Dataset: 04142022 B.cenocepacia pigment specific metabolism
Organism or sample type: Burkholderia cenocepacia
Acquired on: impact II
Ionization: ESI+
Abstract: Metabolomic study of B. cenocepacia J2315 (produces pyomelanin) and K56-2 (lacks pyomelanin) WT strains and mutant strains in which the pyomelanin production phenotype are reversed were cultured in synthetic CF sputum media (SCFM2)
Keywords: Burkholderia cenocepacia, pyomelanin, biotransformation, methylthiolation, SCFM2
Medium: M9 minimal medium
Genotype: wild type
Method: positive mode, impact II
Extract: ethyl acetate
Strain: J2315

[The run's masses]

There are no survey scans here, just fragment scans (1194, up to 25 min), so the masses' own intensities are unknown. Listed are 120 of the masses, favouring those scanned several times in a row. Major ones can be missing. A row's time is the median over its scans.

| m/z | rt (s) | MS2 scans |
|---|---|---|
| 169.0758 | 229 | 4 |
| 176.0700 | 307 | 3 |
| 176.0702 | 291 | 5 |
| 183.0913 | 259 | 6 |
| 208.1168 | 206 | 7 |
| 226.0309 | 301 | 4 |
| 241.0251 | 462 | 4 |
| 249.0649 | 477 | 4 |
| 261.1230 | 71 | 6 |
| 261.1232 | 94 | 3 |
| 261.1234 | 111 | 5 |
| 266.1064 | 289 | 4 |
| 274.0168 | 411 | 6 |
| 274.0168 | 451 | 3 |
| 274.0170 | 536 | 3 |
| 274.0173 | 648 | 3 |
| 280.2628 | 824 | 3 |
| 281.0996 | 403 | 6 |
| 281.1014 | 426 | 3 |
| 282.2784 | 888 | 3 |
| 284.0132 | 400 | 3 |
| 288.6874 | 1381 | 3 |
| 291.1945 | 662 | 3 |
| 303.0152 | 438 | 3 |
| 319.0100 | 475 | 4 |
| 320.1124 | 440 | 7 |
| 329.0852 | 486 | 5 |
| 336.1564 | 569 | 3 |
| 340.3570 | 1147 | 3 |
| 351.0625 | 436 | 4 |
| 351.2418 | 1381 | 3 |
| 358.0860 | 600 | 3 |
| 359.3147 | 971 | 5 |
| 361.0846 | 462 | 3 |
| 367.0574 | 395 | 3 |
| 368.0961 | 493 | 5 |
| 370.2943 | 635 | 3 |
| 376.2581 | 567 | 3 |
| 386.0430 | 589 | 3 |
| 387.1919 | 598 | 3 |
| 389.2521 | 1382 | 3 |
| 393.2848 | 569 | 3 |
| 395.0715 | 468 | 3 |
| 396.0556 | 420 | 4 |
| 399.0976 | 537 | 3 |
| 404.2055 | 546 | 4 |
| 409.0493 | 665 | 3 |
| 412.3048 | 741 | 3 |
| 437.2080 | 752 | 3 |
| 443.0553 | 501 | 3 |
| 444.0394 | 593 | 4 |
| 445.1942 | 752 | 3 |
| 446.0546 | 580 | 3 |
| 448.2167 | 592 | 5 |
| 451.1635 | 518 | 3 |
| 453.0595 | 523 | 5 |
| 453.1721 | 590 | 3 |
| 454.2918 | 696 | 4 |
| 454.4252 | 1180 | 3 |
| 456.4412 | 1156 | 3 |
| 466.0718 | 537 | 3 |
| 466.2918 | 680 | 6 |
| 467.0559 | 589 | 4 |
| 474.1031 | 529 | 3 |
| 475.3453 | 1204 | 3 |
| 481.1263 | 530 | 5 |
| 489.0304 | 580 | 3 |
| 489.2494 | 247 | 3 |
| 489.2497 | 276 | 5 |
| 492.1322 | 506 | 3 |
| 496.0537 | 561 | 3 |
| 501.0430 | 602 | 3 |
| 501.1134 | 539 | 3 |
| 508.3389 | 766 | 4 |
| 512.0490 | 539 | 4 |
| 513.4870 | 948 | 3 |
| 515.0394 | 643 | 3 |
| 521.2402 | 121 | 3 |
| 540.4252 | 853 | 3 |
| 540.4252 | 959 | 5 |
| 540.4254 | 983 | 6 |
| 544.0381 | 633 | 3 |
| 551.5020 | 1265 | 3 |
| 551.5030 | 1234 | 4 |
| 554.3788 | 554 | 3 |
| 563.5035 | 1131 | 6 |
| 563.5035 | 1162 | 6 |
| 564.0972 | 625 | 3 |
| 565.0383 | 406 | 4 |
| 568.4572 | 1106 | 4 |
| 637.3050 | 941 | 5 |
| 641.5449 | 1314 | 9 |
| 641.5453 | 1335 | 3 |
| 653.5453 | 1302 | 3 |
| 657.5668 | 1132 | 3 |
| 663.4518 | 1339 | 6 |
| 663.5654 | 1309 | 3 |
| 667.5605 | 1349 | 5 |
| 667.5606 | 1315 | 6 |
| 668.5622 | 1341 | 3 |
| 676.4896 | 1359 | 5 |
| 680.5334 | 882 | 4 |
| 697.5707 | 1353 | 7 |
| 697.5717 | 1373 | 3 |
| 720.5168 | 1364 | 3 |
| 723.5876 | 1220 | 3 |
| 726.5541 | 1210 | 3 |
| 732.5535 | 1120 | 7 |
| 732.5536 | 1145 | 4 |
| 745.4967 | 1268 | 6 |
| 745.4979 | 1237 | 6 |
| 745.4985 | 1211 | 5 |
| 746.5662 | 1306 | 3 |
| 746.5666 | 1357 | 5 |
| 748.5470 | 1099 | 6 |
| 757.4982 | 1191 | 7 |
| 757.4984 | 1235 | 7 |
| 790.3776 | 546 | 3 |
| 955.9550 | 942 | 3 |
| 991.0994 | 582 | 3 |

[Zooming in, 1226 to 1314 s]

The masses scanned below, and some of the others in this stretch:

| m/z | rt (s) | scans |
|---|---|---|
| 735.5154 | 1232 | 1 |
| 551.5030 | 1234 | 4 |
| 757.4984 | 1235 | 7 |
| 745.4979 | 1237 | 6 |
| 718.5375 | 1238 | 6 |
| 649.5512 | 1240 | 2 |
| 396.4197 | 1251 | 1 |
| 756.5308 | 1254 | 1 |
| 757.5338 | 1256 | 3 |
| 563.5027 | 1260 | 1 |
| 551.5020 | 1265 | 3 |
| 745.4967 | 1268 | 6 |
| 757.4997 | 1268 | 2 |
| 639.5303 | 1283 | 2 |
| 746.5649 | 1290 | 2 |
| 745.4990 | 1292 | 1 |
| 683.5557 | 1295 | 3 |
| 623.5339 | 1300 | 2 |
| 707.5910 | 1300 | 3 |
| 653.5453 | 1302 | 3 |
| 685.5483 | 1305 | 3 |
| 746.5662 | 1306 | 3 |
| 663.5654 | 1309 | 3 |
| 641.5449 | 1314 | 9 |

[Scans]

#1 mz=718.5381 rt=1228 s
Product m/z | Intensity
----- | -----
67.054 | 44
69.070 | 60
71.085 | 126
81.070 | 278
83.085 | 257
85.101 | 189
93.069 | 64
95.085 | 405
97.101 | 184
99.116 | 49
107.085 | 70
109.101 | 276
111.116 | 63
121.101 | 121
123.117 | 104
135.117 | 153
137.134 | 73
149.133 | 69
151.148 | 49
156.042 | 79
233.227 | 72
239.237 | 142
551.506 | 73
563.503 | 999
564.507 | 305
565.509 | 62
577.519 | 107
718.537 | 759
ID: Ion formula C39H77NO8P+; adduct and structure open.
Annotated peaks:
718.537 C39H77NO8P+ precursor
577.519 C37H69O4+
563.503 C36H67O4+
239.237 C16H31O+
233.227 C17H29+
156.042 C3H11NO4P+
151.148 C11H19+
149.133 C11H17+
135.117 C10H15+
123.117 C9H15+
121.101 C9H13+
111.116 C8H15+
109.101 C8H13+
107.085 C8H11+
99.116 C7H15+
97.101 C7H13+
95.085 C7H11+
93.069 C7H9+
85.101 C6H13+
83.085 C6H11+
81.070 C6H9+
71.085 C5H11+
69.070 C5H9+
67.054 C5H7+

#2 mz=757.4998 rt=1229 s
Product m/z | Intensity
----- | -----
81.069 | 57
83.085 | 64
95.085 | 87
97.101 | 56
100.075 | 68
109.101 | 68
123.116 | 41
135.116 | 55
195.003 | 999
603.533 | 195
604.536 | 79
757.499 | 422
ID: Ion C39H75NaO10P+, likely [M+Na]+ of C39H75O10P; structure open.
Annotated peaks:
757.499 C39H75NaO10P+ precursor
603.533 C37H72NaO4+
195.003 C3H9NaO6P+
135.116 C10H15+
123.116 C9H15+
109.101 C8H13+
97.101 C7H13+
95.085 C7H11+
83.085 C6H11+
81.069 C6H9+

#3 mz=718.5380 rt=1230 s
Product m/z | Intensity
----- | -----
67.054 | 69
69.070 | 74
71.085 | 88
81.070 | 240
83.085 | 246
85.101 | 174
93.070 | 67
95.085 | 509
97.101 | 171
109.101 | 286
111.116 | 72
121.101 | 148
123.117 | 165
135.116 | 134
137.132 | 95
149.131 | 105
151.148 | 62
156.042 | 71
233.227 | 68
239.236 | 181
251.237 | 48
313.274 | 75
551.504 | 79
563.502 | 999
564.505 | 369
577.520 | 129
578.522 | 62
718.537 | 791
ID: Ion formula C39H77NO8P+; adduct and structure open. Class: Glycerophospholipids.
Annotated peaks:
718.537 C39H77NO8P+ precursor
577.520 C37H69O4+
563.502 C36H67O4+
313.274 C19H37O3+
251.237 C17H31O+
239.236 C16H31O+
233.227 C17H29+
156.042 C3H11NO4P+
151.148 C11H19+
149.131 C11H17+
137.132 C10H17+
135.116 C10H15+
123.117 C9H15+
121.101 C9H13+
111.116 C8H15+
109.101 C8H13+
97.101 C7H13+
95.085 C7H11+
93.070 C7H9+
85.101 C6H13+
83.085 C6H11+
81.070 C6H9+
71.085 C5H11+
69.070 C5H9+
67.054 C5H7+

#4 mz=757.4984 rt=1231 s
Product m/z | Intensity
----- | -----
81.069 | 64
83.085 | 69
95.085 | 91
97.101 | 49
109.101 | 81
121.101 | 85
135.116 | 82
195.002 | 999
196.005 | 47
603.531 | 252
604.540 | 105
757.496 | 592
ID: Ion C39H75NaO10P+, likely [M+Na]+ of C39H75O10P; structure open. Class: Glycerophospholipids.
Annotated peaks:
757.496 C39H75NaO10P+ precursor
603.531 C37H72NaO4+
195.002 C3H9NaO6P+
135.116 C10H15+
121.101 C9H13+
109.101 C8H13+
97.101 C7H13+
95.085 C7H11+
83.085 C6H11+
81.069 C6H9+

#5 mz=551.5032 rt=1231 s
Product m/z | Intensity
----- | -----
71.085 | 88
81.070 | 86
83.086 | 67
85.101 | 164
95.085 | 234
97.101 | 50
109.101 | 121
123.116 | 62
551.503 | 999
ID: Ion formula C35H67O4+; adduct and structure open.
Annotated peaks:
551.503 C35H67O4+ precursor
123.116 C9H15+
109.101 C8H13+
97.101 C7H13+
95.085 C7H11+
85.101 C6H13+
81.070 C6H9+
71.085 C5H11+

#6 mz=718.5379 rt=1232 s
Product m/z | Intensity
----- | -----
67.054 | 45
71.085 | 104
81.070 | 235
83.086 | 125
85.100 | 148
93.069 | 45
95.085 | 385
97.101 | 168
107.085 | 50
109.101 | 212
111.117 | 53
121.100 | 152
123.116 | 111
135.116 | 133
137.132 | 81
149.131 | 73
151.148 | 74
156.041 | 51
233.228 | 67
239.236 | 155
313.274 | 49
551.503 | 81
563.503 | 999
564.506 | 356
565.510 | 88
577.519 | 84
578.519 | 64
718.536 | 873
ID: Ion formula C39H77NO8P+; adduct and structure open.
Annotated peaks:
718.536 C39H77NO8P+ precursor
577.519 C37H69O4+
563.503 C36H67O4+
551.503 C35H67O4+
313.274 C19H37O3+
239.236 C16H31O+
156.041 C3H11NO4P+
151.148 C11H19+
149.131 C11H17+
137.132 C10H17+
135.116 C10H15+
123.116 C9H15+
121.100 C9H13+
111.117 C8H15+
109.101 C8H13+
107.085 C8H11+
97.101 C7H13+
95.085 C7H11+
93.069 C7H9+
85.100 C6H13+
83.086 C6H11+
81.070 C6H9+
71.085 C5H11+
67.054 C5H7+

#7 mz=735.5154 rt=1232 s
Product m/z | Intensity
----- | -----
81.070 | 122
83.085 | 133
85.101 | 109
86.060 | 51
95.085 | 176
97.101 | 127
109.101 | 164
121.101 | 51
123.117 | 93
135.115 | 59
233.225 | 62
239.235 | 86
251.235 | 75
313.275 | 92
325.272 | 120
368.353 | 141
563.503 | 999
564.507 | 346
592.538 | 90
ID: Ion C39H76O10P+, likely [M+H]+ of C39H75O10P; structure open.
Annotated peaks:
563.503 C36H67O4+
325.272 C20H37O3+
313.275 C19H37O3+
251.235 C17H31O+
239.235 C16H31O+
233.225 C17H29+
123.117 C9H15+
121.101 C9H13+
109.101 C8H13+
97.101 C7H13+
95.085 C7H11+
85.101 C6H13+
83.085 C6H11+
81.070 C6H9+

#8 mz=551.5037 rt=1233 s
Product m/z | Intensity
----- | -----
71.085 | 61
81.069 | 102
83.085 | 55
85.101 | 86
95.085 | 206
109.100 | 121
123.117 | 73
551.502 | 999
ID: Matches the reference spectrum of DG 32:0: C35H68O5, ion [M+H-H2O]+.
Annotated peaks:
551.502 C35H67O4+ precursor
123.117 C9H15+
109.100 C8H13+
95.085 C7H11+
85.101 C6H13+
83.085 C6H11+
81.069 C6H9+
71.085 C5H11+

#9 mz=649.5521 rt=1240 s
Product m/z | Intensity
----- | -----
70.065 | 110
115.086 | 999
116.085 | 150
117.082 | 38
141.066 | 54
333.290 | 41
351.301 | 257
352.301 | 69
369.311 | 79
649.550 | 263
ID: Ion C39H73N2O5+, likely [M+H]+ of C39H72N2O5; structure open.
Chance of each structure for C39H72N2O5 [M+H]+:
CCCCCCC=CCCCCCCCCC(O)C(=O)OC(CCCCCCCCCCCCC)CC(=O)NC1CCCNC1=O, p=48%
CCCCCC=CCC=CCCCCCCCC(=O)OC(CCCCCCCC)CCCCCCC(=O)NC(CCCN)C(=O)O, p=6%
CCCCCCCCCCCCCC(CC(=O)NC1CCCN=C1O)OC(=O)CCCCCCCC=CCC(O)CCCCCC (in silico), p=5%
something else, p=41%
Annotated peaks:
649.550 C39H73N2O5+ precursor
369.311 C21H41N2O3+
352.301 C25H38N+
351.301 C21H39N2O2+
333.290 C21H37N2O+
141.066 C6H9N2O2+
115.086 C5H11N2O+
70.065 C4H8N+

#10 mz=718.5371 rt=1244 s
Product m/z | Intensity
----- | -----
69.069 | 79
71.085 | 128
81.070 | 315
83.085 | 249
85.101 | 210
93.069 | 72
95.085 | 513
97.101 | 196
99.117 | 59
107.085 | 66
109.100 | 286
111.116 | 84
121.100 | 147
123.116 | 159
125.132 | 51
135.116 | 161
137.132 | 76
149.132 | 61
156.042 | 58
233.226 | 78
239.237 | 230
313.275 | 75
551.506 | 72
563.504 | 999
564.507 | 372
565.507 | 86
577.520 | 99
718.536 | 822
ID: Probably PE 34:1, C39H76NO8P, as [M+H]+.
Annotated peaks:
718.536 C39H77NO8P+ precursor
577.520 C37H69O4+
563.504 C36H67O4+
239.237 C16H31O+
233.226 C17H29+
156.042 C3H11NO4P+
149.132 C11H17+
137.132 C10H17+
135.116 C10H15+
125.132 C9H17+
123.116 C9H15+
121.100 C9H13+
111.116 C8H15+
109.100 C8H13+
107.085 C8H11+
99.117 C7H15+
97.101 C7H13+
95.085 C7H11+
93.069 C7H9+
85.101 C6H13+
83.085 C6H11+
81.070 C6H9+
71.085 C5H11+
69.069 C5H9+

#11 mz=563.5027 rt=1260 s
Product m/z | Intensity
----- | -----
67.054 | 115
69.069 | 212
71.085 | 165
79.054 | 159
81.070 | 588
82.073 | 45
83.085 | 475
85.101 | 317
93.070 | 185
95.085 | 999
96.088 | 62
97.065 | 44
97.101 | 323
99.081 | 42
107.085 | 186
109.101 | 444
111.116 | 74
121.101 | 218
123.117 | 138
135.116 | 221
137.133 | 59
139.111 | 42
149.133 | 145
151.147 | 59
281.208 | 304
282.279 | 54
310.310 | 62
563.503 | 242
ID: Ranked ion formulas (unconfirmed): C36H67O4+ 0.71. If C36H67O4+: fragments: 151.147 C11H19+, 139.111 C9H15O+, 137.133 C10H17+, 135.116 C10H15+, 123.117 C9H15+, 121.101 C9H13+, 111.116 C8H15+, 109.101 C8H13+, 107.085 C8H11+, 99.081 C6H11O+, 97.101 C7H13+, 97.065 C6H9O+, 95.085 C7H11+, 93.070 C7H9+, 85.101 C6H13+, 83.085 C6H11+, 81.070 C6H9+, 79.054 C6H7+, 71.085 C5H11+, 69.069 C5H9+, 67.054 C5H7+.

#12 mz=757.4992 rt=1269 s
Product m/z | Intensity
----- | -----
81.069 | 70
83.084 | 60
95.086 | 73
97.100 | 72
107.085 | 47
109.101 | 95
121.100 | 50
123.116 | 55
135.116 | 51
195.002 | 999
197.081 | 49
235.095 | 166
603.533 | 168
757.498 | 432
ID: Ion C39H75NaO10P+, likely [M+Na]+ of C39H75O10P; structure open. A better scan would help confirm this.
Annotated peaks:
757.498 C39H75NaO10P+ precursor
603.533 C37H72NaO4+
235.095 C13H15O4+
197.081 C10H13O4+
195.002 C3H9NaO6P+
135.116 C10H15+
123.116 C9H15+
121.100 C9H13+
109.101 C8H13+
107.085 C8H11+
97.100 C7H13+
95.086 C7H11+
81.069 C6H9+

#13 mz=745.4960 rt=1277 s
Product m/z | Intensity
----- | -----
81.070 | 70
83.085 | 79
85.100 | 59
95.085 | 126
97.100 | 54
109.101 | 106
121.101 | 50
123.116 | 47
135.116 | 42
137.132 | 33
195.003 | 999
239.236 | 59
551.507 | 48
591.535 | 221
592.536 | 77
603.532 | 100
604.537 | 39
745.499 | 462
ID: Ion C38H75NaO10P+, likely [M+Na]+ of C38H75O10P; structure open.
Annotated peaks:
745.499 C38H75NaO10P+ precursor
603.532 C37H72NaO4+
239.236 C16H31O+
195.003 C3H9NaO6P+
135.116 C10H15+
123.116 C9H15+
121.101 C9H13+
109.101 C8H13+
97.100 C7H13+
95.085 C7H11+
85.100 C6H13+
83.085 C6H11+
81.070 C6H9+

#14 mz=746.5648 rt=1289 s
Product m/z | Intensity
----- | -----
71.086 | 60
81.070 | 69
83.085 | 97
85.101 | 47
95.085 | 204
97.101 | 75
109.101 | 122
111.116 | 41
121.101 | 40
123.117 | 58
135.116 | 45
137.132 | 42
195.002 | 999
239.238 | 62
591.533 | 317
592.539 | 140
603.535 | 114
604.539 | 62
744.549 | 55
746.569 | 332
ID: Best ion formula, uncertain: C41H81NO8P+.

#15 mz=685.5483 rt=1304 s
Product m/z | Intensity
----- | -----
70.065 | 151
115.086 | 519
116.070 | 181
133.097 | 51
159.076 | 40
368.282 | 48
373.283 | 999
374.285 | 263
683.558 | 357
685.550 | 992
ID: Ion C40H74N2NaO5+, likely [M+Na]+ of C40H74N2O5; structure open.
Chance of each structure for C40H74N2O5 [M+Na]+:
Cepaciamide A, CCCCCCCCCCCCCC(CC(=O)NC1CCCNC1=O)OC(=O)C(O)CCC1CC1CCCCCCCCCCCC, p=42%
CCCCCCCCCCCCCC(CC(=O)NC1CCCNC1=O)OC(=O)C(O)CCCCCCCCC1CC1CCCCCC, p=26%
CCCCCCC=CCC=CCCCCCCCC(=O)OC(CCCCCCCC)CCCCCCC(=O)NC(CCCN)C(=O)O, p=4%
something else, p=28%
Annotated peaks:
685.550 C40H74N2NaO5+ precursor
133.097 C5H13N2O2+
116.070 C5H10NO2+
115.086 C5H11N2O+
70.065 C4H8N+

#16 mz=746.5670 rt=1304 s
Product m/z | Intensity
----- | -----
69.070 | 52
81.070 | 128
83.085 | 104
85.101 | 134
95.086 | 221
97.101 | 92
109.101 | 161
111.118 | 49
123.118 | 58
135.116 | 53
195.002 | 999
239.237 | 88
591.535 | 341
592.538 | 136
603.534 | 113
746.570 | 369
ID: Best ion formula, uncertain: C41H81NO8P+.
Annotated peaks:
746.570 C41H81NO8P+ precursor
603.534 C39H71O4+
591.535 C38H71O4+
239.237 C16H31O+
135.116 C10H15+
109.101 C8H13+
97.101 C7H13+
95.086 C7H11+
85.101 C6H13+
83.085 C6H11+
81.070 C6H9+
69.070 C5H9+

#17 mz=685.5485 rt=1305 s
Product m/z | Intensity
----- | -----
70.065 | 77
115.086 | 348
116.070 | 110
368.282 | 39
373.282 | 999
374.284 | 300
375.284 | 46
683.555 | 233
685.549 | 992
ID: Ion C40H74N2NaO5+, likely [M+Na]+ of C40H74N2O5; structure open.
Chance of each structure for C40H74N2O5 [M+Na]+:
Cepaciamide A, CCCCCCCCCCCCCC(CC(=O)NC1CCCNC1=O)OC(=O)C(O)CCC1CC1CCCCCCCCCCCC, p=42%
CCCCCCCCCCCCCC(CC(=O)NC1CCCNC1=O)OC(=O)C(O)CCCCCCCCC1CC1CCCCCC, p=26%
CCCCCCC=CCC=CCCCCCCCC(=O)OC(CCCCCCCC)CCCCCCC(=O)NC(CCCN)C(=O)O, p=4%
something else, p=28%
Annotated peaks:
685.549 C40H74N2NaO5+ precursor
116.070 C5H10NO2+
115.086 C5H11N2O+
70.065 C4H8N+

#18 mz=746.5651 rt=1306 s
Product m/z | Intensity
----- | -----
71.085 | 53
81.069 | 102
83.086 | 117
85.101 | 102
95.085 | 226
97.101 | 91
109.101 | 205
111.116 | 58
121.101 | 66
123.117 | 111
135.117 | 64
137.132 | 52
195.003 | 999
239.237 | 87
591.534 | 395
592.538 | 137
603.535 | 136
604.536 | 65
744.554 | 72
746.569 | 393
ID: Best ion formula, uncertain: C41H81NO8P+.
Annotated peaks:
746.569 C41H81NO8P+ precursor
603.535 C39H71O4+
591.534 C38H71O4+
239.237 C16H31O+
137.132 C10H17+
135.117 C10H15+
123.117 C9H15+
121.101 C9H13+
111.116 C8H15+
109.101 C8H13+
97.101 C7H13+
95.085 C7H11+
85.101 C6H13+
83.086 C6H11+
81.069 C6H9+
71.085 C5H11+

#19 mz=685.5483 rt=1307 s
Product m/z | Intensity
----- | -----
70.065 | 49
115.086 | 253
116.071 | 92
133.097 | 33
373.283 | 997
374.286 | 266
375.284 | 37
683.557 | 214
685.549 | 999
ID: Ion C40H74N2NaO5+, likely [M+Na]+ of C40H74N2O5; structure open.
Chance of each structure for C40H74N2O5 [M+Na]+:
Cepaciamide A, CCCCCCCCCCCCCC(CC(=O)NC1CCCNC1=O)OC(=O)C(O)CCC1CC1CCCCCCCCCCCC, p=42%
CCCCCCCCCCCCCC(CC(=O)NC1CCCNC1=O)OC(=O)C(O)CCCCCCCCC1CC1CCCCCC, p=26%
CCCCCCC=CCC=CCCCCCCCC(=O)OC(CCCCCCCC)CCCCCCC(=O)NC(CCCN)C(=O)O, p=4%
something else, p=28%
Annotated peaks:
685.549 C40H74N2NaO5+ precursor
116.071 C5H10NO2+
115.086 C5H11N2O+
70.065 C4H8N+

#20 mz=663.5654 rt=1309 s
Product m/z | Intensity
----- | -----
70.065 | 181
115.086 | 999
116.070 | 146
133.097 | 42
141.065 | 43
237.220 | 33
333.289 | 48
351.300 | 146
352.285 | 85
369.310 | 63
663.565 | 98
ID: Comes out with scan 15, and together they fit one molecule, C40H74N2O5, as [M+Na]+ there and [M+H]+ here. So this ion is probably C40H75N2O5+.
Chance of each structure for C40H74N2O5 [M+H]+:
CCCCCCCC=CCCCCCCCC(=O)OC(C=CCCCCCCCC)CCCCCCC(=O)NC(CCCN)C(=O)O, p=8%
CCCCCC=CCC=CCCCCCCCC(=O)OC(CCCCCCCC)CCCCCCCC(=O)NC(CCCN)C(=O)O, p=4%
CCCCCC=CCC=CCCCCCCCCCCCC(=O)OC(CCCCCC)CCCCCC(=O)NC(CCCN)C(=O)O, p=3%
something else, p=85%
Annotated peaks:
663.565 C40H75N2O5+ precursor
369.310 C21H41N2O3+
352.285 C21H38NO3+
351.300 C21H39N2O2+
333.289 C21H37N2O+
141.065 C6H9N2O2+
133.097 C5H13N2O2+
116.070 C5H10NO2+
115.086 C5H11N2O+
70.065 C4H8N+

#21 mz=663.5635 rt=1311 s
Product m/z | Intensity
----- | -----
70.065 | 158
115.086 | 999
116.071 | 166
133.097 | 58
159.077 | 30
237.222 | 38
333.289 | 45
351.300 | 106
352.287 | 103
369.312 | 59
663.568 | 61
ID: Appears at about the same time as scan 15, and together they fit one molecule, C40H74N2O5, as [M+Na]+ there and [M+H]+ here. That would make the ion C40H75N2O5+.
Chance of each structure for C40H74N2O5 [M+H]+:
CCCCCCCC=CCCCCCCCC(=O)OC(C=CCCCCCCCC)CCCCCCC(=O)NC(CCCN)C(=O)O, p=8%
CCCCCC=CCC=CCCCCCCCC(=O)OC(CCCCCCCC)CCCCCCCC(=O)NC(CCCN)C(=O)O, p=4%
CCCCCC=CCC=CCCCCCCCCCCCC(=O)OC(CCCCCC)CCCCCC(=O)NC(CCCN)C(=O)O, p=3%
something else, p=85%
Annotated peaks:
663.568 C40H75N2O5+ precursor
369.312 C21H41N2O3+
352.287 C24H36N2+•
351.300 C21H39N2O2+
333.289 C21H37N2O+
133.097 C5H13N2O2+
116.071 C5H10NO2+
115.086 C5H11N2O+
70.065 C4H8N+

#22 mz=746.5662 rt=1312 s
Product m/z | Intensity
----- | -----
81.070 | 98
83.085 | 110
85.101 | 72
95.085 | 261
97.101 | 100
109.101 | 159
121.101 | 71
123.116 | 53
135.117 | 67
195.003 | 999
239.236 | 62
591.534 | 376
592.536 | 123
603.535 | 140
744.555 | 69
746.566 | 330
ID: Best ion formula, uncertain: C41H81NO8P+.
Annotated peaks:
746.566 C41H81NO8P+ precursor
603.535 C39H71O4+
591.534 C38H71O4+
239.236 C16H31O+
135.117 C10H15+
123.116 C9H15+
121.101 C9H13+
109.101 C8H13+
97.101 C7H13+
95.085 C7H11+
85.101 C6H13+
83.085 C6H11+
81.070 C6H9+

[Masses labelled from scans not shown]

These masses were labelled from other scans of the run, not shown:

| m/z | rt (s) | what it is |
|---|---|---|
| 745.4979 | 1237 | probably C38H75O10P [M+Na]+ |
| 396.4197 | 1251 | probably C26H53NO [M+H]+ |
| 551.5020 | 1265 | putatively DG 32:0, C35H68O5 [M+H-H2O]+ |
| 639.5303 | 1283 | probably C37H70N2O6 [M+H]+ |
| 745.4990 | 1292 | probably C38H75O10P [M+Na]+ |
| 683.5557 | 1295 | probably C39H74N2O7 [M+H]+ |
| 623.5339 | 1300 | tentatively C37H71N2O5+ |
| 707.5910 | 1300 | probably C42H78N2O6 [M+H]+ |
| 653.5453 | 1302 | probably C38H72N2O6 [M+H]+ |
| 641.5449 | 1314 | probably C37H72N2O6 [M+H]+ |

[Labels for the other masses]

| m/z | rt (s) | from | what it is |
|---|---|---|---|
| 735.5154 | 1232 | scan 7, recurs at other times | probably C39H75O10P [M+H]+ (perhaps background, or a peak's tail) |
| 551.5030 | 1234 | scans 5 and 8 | putatively DG 32:0, C35H68O5 [M+H-H2O]+ |
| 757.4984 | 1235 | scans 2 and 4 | probably C39H75O10P [M+Na]+ |
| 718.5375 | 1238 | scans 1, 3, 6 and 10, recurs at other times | likely PE 34:1, C39H76NO8P [M+H]+ (perhaps background, or a peak's tail) |
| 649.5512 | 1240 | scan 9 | probably C39H72N2O5 [M+H]+ |
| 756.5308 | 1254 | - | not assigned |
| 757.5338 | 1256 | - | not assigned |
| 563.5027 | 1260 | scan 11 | not assigned |
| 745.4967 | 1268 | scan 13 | probably C38H75O10P [M+Na]+ |
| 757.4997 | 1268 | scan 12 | probably C39H75O10P [M+Na]+ |
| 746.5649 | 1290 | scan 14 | tentatively C41H81NO8P+ |
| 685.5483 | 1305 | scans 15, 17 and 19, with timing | probably [M+Na]+ of the molecule that gives 663.5654 (C40H74N2O5) |
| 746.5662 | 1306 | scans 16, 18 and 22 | tentatively C41H81NO8P+ |
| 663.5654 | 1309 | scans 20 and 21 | probably C40H74N2O5 [M+H]+ |

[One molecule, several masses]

- At 1309 s, 2 masses probably come from one molecule, C40H74N2O5: 663.5654 [M+H]+ and 685.5483 [M+Na]+.